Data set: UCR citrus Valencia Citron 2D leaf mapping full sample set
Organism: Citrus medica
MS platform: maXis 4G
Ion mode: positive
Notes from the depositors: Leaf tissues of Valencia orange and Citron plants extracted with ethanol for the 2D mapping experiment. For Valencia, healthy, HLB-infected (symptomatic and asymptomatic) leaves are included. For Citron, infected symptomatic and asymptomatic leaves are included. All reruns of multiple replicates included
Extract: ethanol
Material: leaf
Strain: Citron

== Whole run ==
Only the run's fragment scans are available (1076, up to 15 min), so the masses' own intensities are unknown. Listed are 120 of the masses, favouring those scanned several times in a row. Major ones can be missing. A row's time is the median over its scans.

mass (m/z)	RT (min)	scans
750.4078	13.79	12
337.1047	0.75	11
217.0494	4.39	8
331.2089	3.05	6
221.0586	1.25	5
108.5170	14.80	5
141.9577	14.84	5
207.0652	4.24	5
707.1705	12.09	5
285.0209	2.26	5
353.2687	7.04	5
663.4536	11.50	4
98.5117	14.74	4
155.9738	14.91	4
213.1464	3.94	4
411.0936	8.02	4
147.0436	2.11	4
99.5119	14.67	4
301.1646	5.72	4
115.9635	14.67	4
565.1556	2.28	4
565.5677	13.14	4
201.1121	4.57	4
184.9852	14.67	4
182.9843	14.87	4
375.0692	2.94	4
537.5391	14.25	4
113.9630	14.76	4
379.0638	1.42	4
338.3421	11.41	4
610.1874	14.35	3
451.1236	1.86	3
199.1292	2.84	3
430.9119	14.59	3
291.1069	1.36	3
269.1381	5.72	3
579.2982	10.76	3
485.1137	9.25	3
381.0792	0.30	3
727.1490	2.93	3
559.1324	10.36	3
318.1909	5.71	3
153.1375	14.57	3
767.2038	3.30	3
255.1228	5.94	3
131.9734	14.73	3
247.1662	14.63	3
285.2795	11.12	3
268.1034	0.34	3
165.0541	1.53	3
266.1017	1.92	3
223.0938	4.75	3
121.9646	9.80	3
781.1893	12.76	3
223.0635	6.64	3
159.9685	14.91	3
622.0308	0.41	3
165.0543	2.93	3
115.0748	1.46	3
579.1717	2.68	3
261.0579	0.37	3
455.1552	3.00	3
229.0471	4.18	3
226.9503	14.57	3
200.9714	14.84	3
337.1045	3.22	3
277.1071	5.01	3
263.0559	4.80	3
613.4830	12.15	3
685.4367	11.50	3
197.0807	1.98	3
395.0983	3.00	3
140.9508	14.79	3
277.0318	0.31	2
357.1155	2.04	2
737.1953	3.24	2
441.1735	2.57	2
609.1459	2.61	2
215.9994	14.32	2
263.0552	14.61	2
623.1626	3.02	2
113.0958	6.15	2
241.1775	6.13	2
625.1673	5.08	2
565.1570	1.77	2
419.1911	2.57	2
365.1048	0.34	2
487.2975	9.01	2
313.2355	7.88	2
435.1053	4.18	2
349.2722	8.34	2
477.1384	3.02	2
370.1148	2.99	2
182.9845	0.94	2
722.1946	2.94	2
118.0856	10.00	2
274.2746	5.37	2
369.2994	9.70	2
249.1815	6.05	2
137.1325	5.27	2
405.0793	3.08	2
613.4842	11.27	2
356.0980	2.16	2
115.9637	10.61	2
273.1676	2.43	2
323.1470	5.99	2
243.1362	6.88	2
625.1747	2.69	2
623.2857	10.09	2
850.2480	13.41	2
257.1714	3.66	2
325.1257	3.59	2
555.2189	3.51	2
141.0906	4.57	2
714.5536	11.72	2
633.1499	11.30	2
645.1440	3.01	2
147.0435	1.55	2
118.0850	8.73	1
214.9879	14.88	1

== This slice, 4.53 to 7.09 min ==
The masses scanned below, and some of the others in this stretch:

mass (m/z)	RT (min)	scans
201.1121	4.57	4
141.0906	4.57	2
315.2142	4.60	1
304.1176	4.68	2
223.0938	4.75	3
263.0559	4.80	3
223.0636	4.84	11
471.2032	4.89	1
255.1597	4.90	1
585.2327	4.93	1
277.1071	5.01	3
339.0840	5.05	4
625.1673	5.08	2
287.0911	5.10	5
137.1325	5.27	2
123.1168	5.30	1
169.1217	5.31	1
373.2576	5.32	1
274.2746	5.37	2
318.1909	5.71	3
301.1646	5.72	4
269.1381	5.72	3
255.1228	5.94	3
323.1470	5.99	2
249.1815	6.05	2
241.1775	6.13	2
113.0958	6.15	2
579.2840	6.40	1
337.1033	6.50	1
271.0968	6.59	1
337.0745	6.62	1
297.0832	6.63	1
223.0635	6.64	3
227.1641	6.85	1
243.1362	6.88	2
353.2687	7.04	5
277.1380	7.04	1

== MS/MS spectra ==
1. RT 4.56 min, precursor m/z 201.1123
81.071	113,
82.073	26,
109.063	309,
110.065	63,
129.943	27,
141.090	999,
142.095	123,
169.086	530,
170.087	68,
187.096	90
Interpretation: C10H17O4+; most likely C10H16O4 as [M+H]+. No structure assigned. This scan alone may not settle the call.
Peak formulas, by exact mass: m/z 187.096 C9H15O4+ (loss of CH2) | m/z 169.086 C9H13O3+ (loss of CH4O) | m/z 141.090 C8H13O2+ (loss of C2H4O2) | m/z 81.071 C6H9+
Candidates for C10H16O4 [M+H]+, with the chance of each: 6% dimethyl cyclohexane-1,1-dicarboxylate, COC(=O)C1(C(=O)OC)CCCCC1 | 6% dimethyl cyclohexanedicarboxylate, COC(=O)C1CCC(C(=O)OC)CC1 | 88% not listed

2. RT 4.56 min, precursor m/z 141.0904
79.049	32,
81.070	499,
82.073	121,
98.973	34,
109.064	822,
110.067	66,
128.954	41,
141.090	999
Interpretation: The ion is C8H13O2+. This scan alone may not settle the call.
Peak formulas, by exact mass: m/z 141.090 C8H13O2+ (precursor) | m/z 109.064 C7H9O+ (loss of CH4O) | m/z 81.070 C6H9+ (loss of C2H4O2)
Candidates for C8H12O2 [M+H]+, with the chance of each: 6% methyl (2E)-4-methylhexa-2,5-dienoate, C=CC(C)C=CC(=O)OC | 4% methyl spiro[2.3]hexane-6-carboxylate, COC(=O)C1CCC12CC2 | 90% not listed

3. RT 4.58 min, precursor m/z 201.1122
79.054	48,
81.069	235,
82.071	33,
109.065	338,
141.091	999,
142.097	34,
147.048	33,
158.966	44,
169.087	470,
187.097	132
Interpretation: C10H17O4+; most likely C10H16O4 as [M+H]+. No structure assigned.
Peak formulas, by exact mass: m/z 187.097 C9H15O4+ (loss of CH2) | m/z 141.091 C8H13O2+ (loss of C2H4O2) | m/z 109.065 C7H9O+ (loss of C3H8O3) | m/z 81.069 C6H9+ | m/z 79.054 C6H7+
Candidates for C10H16O4 [M+H]+, with the chance of each: 21% dimethyl cyclohexanedicarboxylate, COC(=O)C1CCC(C(=O)OC)CC1 | 8% dimethyl cyclohexane-1,1-dicarboxylate, COC(=O)C1(C(=O)OC)CCCCC1 | 4% dimethyl (1R,2R)-cyclohexane-1,2-dicarboxylate, COC(=O)C1CCCCC1C(=O)OC | 4% dimethyl 3-methylcyclopentane-1,1-dicarboxylate, COC(=O)C1(C(=O)OC)CCC(C)C1 | 63% not listed

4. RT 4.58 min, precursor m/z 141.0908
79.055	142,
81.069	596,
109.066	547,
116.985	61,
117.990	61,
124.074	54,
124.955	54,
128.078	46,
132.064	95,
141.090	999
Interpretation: The ion is C8H13O2+. This scan alone may not settle the call.
Peak formulas, by exact mass: m/z 141.090 C8H13O2+ (precursor) | m/z 109.066 C7H9O+ (loss of CH4O) | m/z 81.069 C6H9+ (loss of C2H4O2) | m/z 79.055 C6H7+ (loss of C2H6O2)

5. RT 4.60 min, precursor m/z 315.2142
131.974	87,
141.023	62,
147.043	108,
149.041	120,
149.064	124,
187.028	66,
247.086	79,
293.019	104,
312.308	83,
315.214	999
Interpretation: The ion is C15H32NaO5+. This ion alone may not settle the call.

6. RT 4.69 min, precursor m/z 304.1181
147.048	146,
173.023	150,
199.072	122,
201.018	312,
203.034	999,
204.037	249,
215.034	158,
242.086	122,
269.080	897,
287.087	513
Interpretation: C16H18NO5+; most likely C16H14O5 as [M+NH4]+. No structure assigned. Class: Coumarins and derivatives.
Peak formulas, by exact mass: m/z 269.080 C16H13O4+ (loss of H2O + NH3) | m/z 215.034 C12H7O4+ (loss of C4H11NO) | m/z 203.034 C11H7O4+
Candidates for C16H14O5 [M+NH4]+, with the chance of each: 20% Heraclenin, CC1(C)OC1COc1c2occc2cc2ccc(=O)oc12 | 5% HY-N3480, C=C(C)C(O)COc1c2occc2cc2ccc(=O)oc12 | 4% Oxypeucedanin, CC1(C)OC1COc1c2ccoc2cc2oc(=O)ccc12 | 3% isoheraclenin, CC(C)C(=O)COc1c2occc2cc2ccc(=O)oc12 | 68% not listed

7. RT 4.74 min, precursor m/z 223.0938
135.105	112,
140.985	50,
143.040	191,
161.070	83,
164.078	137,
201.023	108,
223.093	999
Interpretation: Ion formula probably C10H16NaO4+.

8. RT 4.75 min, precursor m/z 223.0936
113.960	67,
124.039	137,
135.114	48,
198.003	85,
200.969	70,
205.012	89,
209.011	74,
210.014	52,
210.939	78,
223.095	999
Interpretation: Likely siloxane background ion. This scan alone may not settle the call.

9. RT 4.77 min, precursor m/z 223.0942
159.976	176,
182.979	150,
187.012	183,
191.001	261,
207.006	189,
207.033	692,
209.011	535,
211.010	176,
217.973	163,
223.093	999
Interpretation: Likely siloxane background ion. This scan alone may not settle the call.

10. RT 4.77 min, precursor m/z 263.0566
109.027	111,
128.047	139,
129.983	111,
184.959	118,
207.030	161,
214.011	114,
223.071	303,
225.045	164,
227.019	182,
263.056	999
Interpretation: Likely siloxane background ion. This scan alone may not settle the call.

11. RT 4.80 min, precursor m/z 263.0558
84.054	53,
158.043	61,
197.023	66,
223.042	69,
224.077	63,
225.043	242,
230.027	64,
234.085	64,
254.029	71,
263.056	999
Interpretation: Likely siloxane background ion. This scan alone may not settle the call.

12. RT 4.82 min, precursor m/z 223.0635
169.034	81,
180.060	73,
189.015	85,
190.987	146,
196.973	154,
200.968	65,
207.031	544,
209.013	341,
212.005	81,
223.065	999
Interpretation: Likely siloxane background ion.

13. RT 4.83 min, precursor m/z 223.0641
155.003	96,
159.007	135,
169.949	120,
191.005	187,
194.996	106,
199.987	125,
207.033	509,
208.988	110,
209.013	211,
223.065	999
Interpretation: Likely siloxane background ion. This scan alone may not settle the call.

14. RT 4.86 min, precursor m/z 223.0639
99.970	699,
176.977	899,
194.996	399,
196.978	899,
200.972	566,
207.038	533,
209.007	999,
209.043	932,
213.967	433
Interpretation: Likely siloxane background ion. This scan alone may not settle the call.

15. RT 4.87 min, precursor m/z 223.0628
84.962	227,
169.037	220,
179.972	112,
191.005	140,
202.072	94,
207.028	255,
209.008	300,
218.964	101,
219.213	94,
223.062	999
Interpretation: Likely siloxane background ion. This scan alone may not settle the call.

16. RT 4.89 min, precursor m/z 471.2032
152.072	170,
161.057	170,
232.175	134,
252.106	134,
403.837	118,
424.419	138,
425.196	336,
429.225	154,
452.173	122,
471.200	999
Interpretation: Tentatively Limonin, CC1(C)OC2CC(=O)OCC23C1CC(=O)C1(C)C3CCC2(C)C(c3ccoc3)OC(=O)C3OC321 or a related isomer (C26H30O8, [M+H]+).

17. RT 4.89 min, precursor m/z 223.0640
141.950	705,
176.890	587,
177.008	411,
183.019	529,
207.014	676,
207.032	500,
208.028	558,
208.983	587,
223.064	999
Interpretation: Likely siloxane background ion. This scan alone may not settle the call.

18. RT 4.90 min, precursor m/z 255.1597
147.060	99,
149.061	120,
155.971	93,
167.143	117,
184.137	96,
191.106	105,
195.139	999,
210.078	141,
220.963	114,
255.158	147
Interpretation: Ion formula probably C14H23O4+. The call may need more than this one scan.

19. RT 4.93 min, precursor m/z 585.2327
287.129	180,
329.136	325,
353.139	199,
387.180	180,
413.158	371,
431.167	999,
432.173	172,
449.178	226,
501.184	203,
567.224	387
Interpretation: Mass differences fit H2O to 567.224.

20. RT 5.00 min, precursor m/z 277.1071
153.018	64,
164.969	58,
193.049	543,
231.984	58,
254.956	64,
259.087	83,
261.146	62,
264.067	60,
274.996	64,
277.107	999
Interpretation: Ion formula probably C15H17O5+.
Peak formulas, by exact mass: m/z 277.107 C15H17O5+ (precursor) | m/z 193.049 C10H9O4+ (loss of C5H8O) | m/z 153.018 C7H5O4+

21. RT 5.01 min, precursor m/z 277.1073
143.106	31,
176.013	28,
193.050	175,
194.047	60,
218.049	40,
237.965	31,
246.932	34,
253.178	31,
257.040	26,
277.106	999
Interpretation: Ion formula probably C15H17O5+. This scan alone may not settle the call.

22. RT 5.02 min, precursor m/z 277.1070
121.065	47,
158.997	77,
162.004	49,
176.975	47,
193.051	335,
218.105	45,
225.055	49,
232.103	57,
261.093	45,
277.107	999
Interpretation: Ion formula probably C15H17O5+.

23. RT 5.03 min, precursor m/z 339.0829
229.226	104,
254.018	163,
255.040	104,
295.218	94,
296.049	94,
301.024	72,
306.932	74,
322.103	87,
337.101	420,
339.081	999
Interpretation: The ion is C17H16NaO6+. This scan alone may not settle the call.

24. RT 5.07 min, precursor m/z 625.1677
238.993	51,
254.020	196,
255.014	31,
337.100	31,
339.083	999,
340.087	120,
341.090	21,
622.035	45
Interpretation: C33H30NaO11+; most likely C33H30O11 as [M+Na]+. No structure assigned. Class: Coumarins and derivatives.
Candidates for C33H30O11 [M+Na]+, with the chance of each: 13% COc1c2c(c(OCC3OC3(C)C)c3occc13)OC1(C=C2)OC(COc2c3ccoc3cc3oc(=O)ccc23)C(C)(C)O1 | 7% C=C(C)C(COc1c2occc2c(OC)c2ccc(=O)oc12)OC(C)(C)C(O)COc1c2ccoc2cc2oc(=O)ccc12 | 3% COc1c2ccoc2c(OCC2OC3(C=Cc4cc5ccoc5c(OCC5OC5(C)C)c4O3)OC2(C)C)c2oc(=O)ccc12 (in silico) | 77% not listed

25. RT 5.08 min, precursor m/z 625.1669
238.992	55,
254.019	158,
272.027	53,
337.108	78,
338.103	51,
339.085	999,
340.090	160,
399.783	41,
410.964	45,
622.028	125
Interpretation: Ion formula probably C33H30NaO11+. Class: Coumarins and derivatives.
Candidates for C33H30O11 [M+Na]+, with the chance of each: 12% COc1c2c(c(OCC3OC3(C)C)c3occc13)OC1(C=C2)OC(COc2c3ccoc3cc3oc(=O)ccc23)C(C)(C)O1 | 7% C=C(C)C(COc1c2occc2c(OC)c2ccc(=O)oc12)OC(C)(C)C(O)COc1c2ccoc2cc2oc(=O)ccc12 | 3% COc1c2ccoc2c(OCC2OC3(C=Cc4cc5ccoc5c(OCC5OC5(C)C)c4O3)OC2(C)C)c2oc(=O)ccc12 (in silico) | 78% not listed

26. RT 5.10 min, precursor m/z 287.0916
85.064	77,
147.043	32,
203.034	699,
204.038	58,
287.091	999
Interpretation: [M+H]+ of C16H14O5, probably Oxypeucedanin, CC1(C)OC1COc1c2ccoc2cc2oc(=O)ccc12. Class: Coumarins and derivatives.
Peak formulas, by exact mass: m/z 287.091 C16H15O5+ (precursor) | m/z 203.034 C11H7O4+ (loss of C5H8O) | m/z 147.043 C9H7O2+ | m/z 85.064 C5H9O+
Candidates for C16H14O5 [M+H]+, with the chance of each: 85% Oxypeucedanin, CC1(C)OC1COc1c2ccoc2cc2oc(=O)ccc12 | 3% Pabulenol, C=C(C)C(O)COc1c2ccoc2cc2oc(=O)ccc12 | 12% not listed

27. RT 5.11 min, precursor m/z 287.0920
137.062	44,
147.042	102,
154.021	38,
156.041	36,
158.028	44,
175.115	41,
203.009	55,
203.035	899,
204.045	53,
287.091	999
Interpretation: C16H15O5+; most likely C16H14O5 as [M+H]+. No structure assigned. Class: Coumarins and derivatives.
Peak formulas, by exact mass: m/z 287.091 C16H15O5+ (precursor) | m/z 203.035 C11H7O4+ (loss of C5H8O)

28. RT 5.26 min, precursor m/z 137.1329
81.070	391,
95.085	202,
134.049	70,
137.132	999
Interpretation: The ion is C10H17+.
Peak formulas, by exact mass: m/z 137.132 C10H17+ (precursor) | m/z 95.085 C7H11+ (loss of C3H6) | m/z 81.070 C6H9+ (loss of C4H8)

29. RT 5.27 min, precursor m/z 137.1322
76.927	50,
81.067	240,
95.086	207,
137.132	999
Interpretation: The ion is C10H17+.

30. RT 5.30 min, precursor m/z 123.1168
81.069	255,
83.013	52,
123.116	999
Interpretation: The ion is C9H15+. This scan alone may not settle the call.
Peak formulas, by exact mass: m/z 123.116 C9H15+ (precursor) | m/z 81.069 C6H9+ (loss of C3H6)

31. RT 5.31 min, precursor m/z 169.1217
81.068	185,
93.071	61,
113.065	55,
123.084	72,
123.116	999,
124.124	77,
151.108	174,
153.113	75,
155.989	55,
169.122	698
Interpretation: C10H17O2+; most likely C10H16O2 as [M+H]+. No structure assigned. This scan alone may not settle the call.
Peak formulas, by exact mass: m/z 169.122 C10H17O2+ (precursor) | m/z 123.116 C9H15+ (loss of CH2O2)
Candidates for C10H16O2 [M+H]+, with the chance of each: 35% Geranic acid, CC(C)=CCCC(C)=CC(=O)O | 10% CC1COC(=O)C2C(C)CCC12 | 7% Chrysanthemic acid, CC(C)=CC1C(C(=O)O)C1(C)C | 3% 2-tert-butyl-4-methyl-2,3-dihydropyran-6-one, CC1=CC(=O)OC(C(C)(C)C)C1 | 3% 6,6-dimethyl-3-propan-2-ylideneoxan-2-one, CC(C)=C1CCC(C)(C)OC1=O | 42% not listed

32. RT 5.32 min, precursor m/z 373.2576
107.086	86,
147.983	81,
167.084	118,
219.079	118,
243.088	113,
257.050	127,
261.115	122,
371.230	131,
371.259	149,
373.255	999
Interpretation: Ion formula probably C18H38NaO6+. This ion alone may not settle the call.

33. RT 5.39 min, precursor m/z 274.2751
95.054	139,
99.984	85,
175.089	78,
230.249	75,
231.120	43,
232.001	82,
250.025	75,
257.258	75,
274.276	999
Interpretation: Ion formula probably C16H36NO2+.

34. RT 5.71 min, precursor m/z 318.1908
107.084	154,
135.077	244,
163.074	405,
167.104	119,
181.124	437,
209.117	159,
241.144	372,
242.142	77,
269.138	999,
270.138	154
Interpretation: C15H28NO6+; most likely C15H24O6 as [M+NH4]+. No structure assigned. This scan alone may not settle the call.
Peak formulas, by exact mass: m/z 269.138 C14H21O5+ | m/z 241.144 C13H21O4+ (loss of C2H7NO2) | m/z 209.117 C12H17O3+ | m/z 163.074 C10H11O2+ | m/z 107.084 C8H11+

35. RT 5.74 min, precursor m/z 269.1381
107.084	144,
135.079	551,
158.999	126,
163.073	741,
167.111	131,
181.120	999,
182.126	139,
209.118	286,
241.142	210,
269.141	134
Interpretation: C14H21O5+; most likely C14H20O5 as [M+H]+. No structure assigned. This scan alone may not settle the call.
Peak formulas, by exact mass: m/z 241.142 C13H21O4+ (loss of CO) | m/z 209.118 C12H17O3+ (loss of C2H4O2) | m/z 181.120 C11H17O2+ (loss of C3H4O3) | m/z 135.079 C9H11O+ | m/z 107.084 C8H11+

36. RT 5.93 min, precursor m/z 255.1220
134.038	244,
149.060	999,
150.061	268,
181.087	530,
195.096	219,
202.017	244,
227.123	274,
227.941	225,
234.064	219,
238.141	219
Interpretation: Ion formula probably C13H19O5+. Some main peaks are unassigned, so the spectrum may be mixed.

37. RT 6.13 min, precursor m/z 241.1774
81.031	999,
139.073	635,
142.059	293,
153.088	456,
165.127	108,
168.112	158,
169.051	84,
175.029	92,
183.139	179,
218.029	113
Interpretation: Unknown.

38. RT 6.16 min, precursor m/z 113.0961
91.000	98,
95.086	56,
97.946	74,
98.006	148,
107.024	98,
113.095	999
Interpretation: C7H13O+; most likely C7H12O as [M+H]+. No structure assigned.

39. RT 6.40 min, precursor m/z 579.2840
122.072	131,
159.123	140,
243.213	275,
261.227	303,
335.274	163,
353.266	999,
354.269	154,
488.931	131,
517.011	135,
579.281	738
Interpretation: Ion formula probably C27H47O11S+. This scan alone may not settle the call.

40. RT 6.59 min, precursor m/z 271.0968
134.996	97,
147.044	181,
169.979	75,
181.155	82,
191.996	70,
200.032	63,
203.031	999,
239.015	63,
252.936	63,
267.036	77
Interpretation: The ion is C16H15O4+. Some main peaks are unassigned, so the spectrum may be mixed.

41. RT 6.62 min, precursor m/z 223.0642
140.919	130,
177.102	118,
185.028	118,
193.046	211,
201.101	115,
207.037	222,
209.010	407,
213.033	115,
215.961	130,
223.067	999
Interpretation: Likely siloxane background ion. This scan alone may not settle the call.

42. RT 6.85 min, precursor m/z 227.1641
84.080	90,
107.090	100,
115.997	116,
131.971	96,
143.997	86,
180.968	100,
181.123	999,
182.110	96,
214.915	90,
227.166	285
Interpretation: Ion formula probably C13H23O3+.
Peak formulas, by exact mass: m/z 227.166 C13H23O3+ (precursor) | m/z 181.123 C11H17O2+ (loss of C2H6O)
Candidates for C13H22O3 [M+H]+, with the chance of each: 14% ethyl 6-(2-oxocyclopentyl)hexanoate, CCOC(=O)CCCCCC1CCCC1=O | 86% not listed

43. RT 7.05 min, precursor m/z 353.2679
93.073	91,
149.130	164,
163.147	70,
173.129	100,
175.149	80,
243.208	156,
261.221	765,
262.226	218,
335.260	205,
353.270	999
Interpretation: C21H37O4+; most likely C21H36O4 as [M+H]+. No structure assigned.
Peak formulas, by exact mass: m/z 353.270 C21H37O4+ (precursor) | m/z 261.221 C18H29O+ (loss of C3H8O3) | m/z 243.208 C18H27+ | m/z 175.149 C13H19+ | m/z 163.147 C12H19+

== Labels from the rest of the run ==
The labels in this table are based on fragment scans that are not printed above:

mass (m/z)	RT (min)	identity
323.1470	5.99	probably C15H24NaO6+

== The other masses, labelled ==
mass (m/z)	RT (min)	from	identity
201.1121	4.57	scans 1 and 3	probably C10H16O4 [M+H]+
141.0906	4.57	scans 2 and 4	probably C8H13O2+
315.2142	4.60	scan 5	probably C15H32NaO5+
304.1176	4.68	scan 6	probably C16H14O5 [M+NH4]+
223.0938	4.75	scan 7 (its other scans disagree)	tentatively C10H16NaO4+
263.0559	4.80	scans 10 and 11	probably a siloxane background ion
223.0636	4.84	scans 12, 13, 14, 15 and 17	probably a siloxane background ion
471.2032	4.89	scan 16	tentatively Limonin or an isomer, C26H30O8 [M+H]+
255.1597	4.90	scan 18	tentatively C14H23O4+
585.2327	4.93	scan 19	not assigned
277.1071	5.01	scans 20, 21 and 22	tentatively C15H17O5+
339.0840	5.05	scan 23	probably C17H16NaO6+
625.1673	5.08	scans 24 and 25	probably C33H30O11 [M+Na]+
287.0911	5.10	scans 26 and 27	likely Oxypeucedanin, C16H14O5 [M+H]+
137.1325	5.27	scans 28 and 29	C10H17+
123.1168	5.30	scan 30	probably C9H15+
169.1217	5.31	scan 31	probably C10H16O2 [M+H]+
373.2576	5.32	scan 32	tentatively C18H38NaO6+
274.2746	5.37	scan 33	tentatively C16H36NO2+
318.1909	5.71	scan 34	probably C15H24O6 [M+NH4]+
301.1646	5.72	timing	probably [M+H]+ of the molecule that gives 318.1909 (C15H24O6)
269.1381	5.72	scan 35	probably C14H20O5 [M+H]+
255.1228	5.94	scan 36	tentatively C13H19O5+ (the spectrum may be mixed)
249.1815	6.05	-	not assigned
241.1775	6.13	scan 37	not assigned
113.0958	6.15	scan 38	probably C7H12O [M+H]+
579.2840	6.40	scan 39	tentatively C27H47O11S+
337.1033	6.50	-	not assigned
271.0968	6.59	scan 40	probably C16H15O4+ (the spectrum may be mixed)
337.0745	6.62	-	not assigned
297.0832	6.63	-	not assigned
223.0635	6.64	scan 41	probably a siloxane background ion
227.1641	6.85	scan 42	tentatively C13H23O3+
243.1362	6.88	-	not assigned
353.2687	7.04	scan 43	probably C21H36O4 [M+H]+
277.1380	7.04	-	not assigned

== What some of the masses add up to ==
- At 5.71 min, 2 masses probably come from one molecule, C15H24O6: 318.1909 [M+NH4]+ and 301.1646 [M+H]+.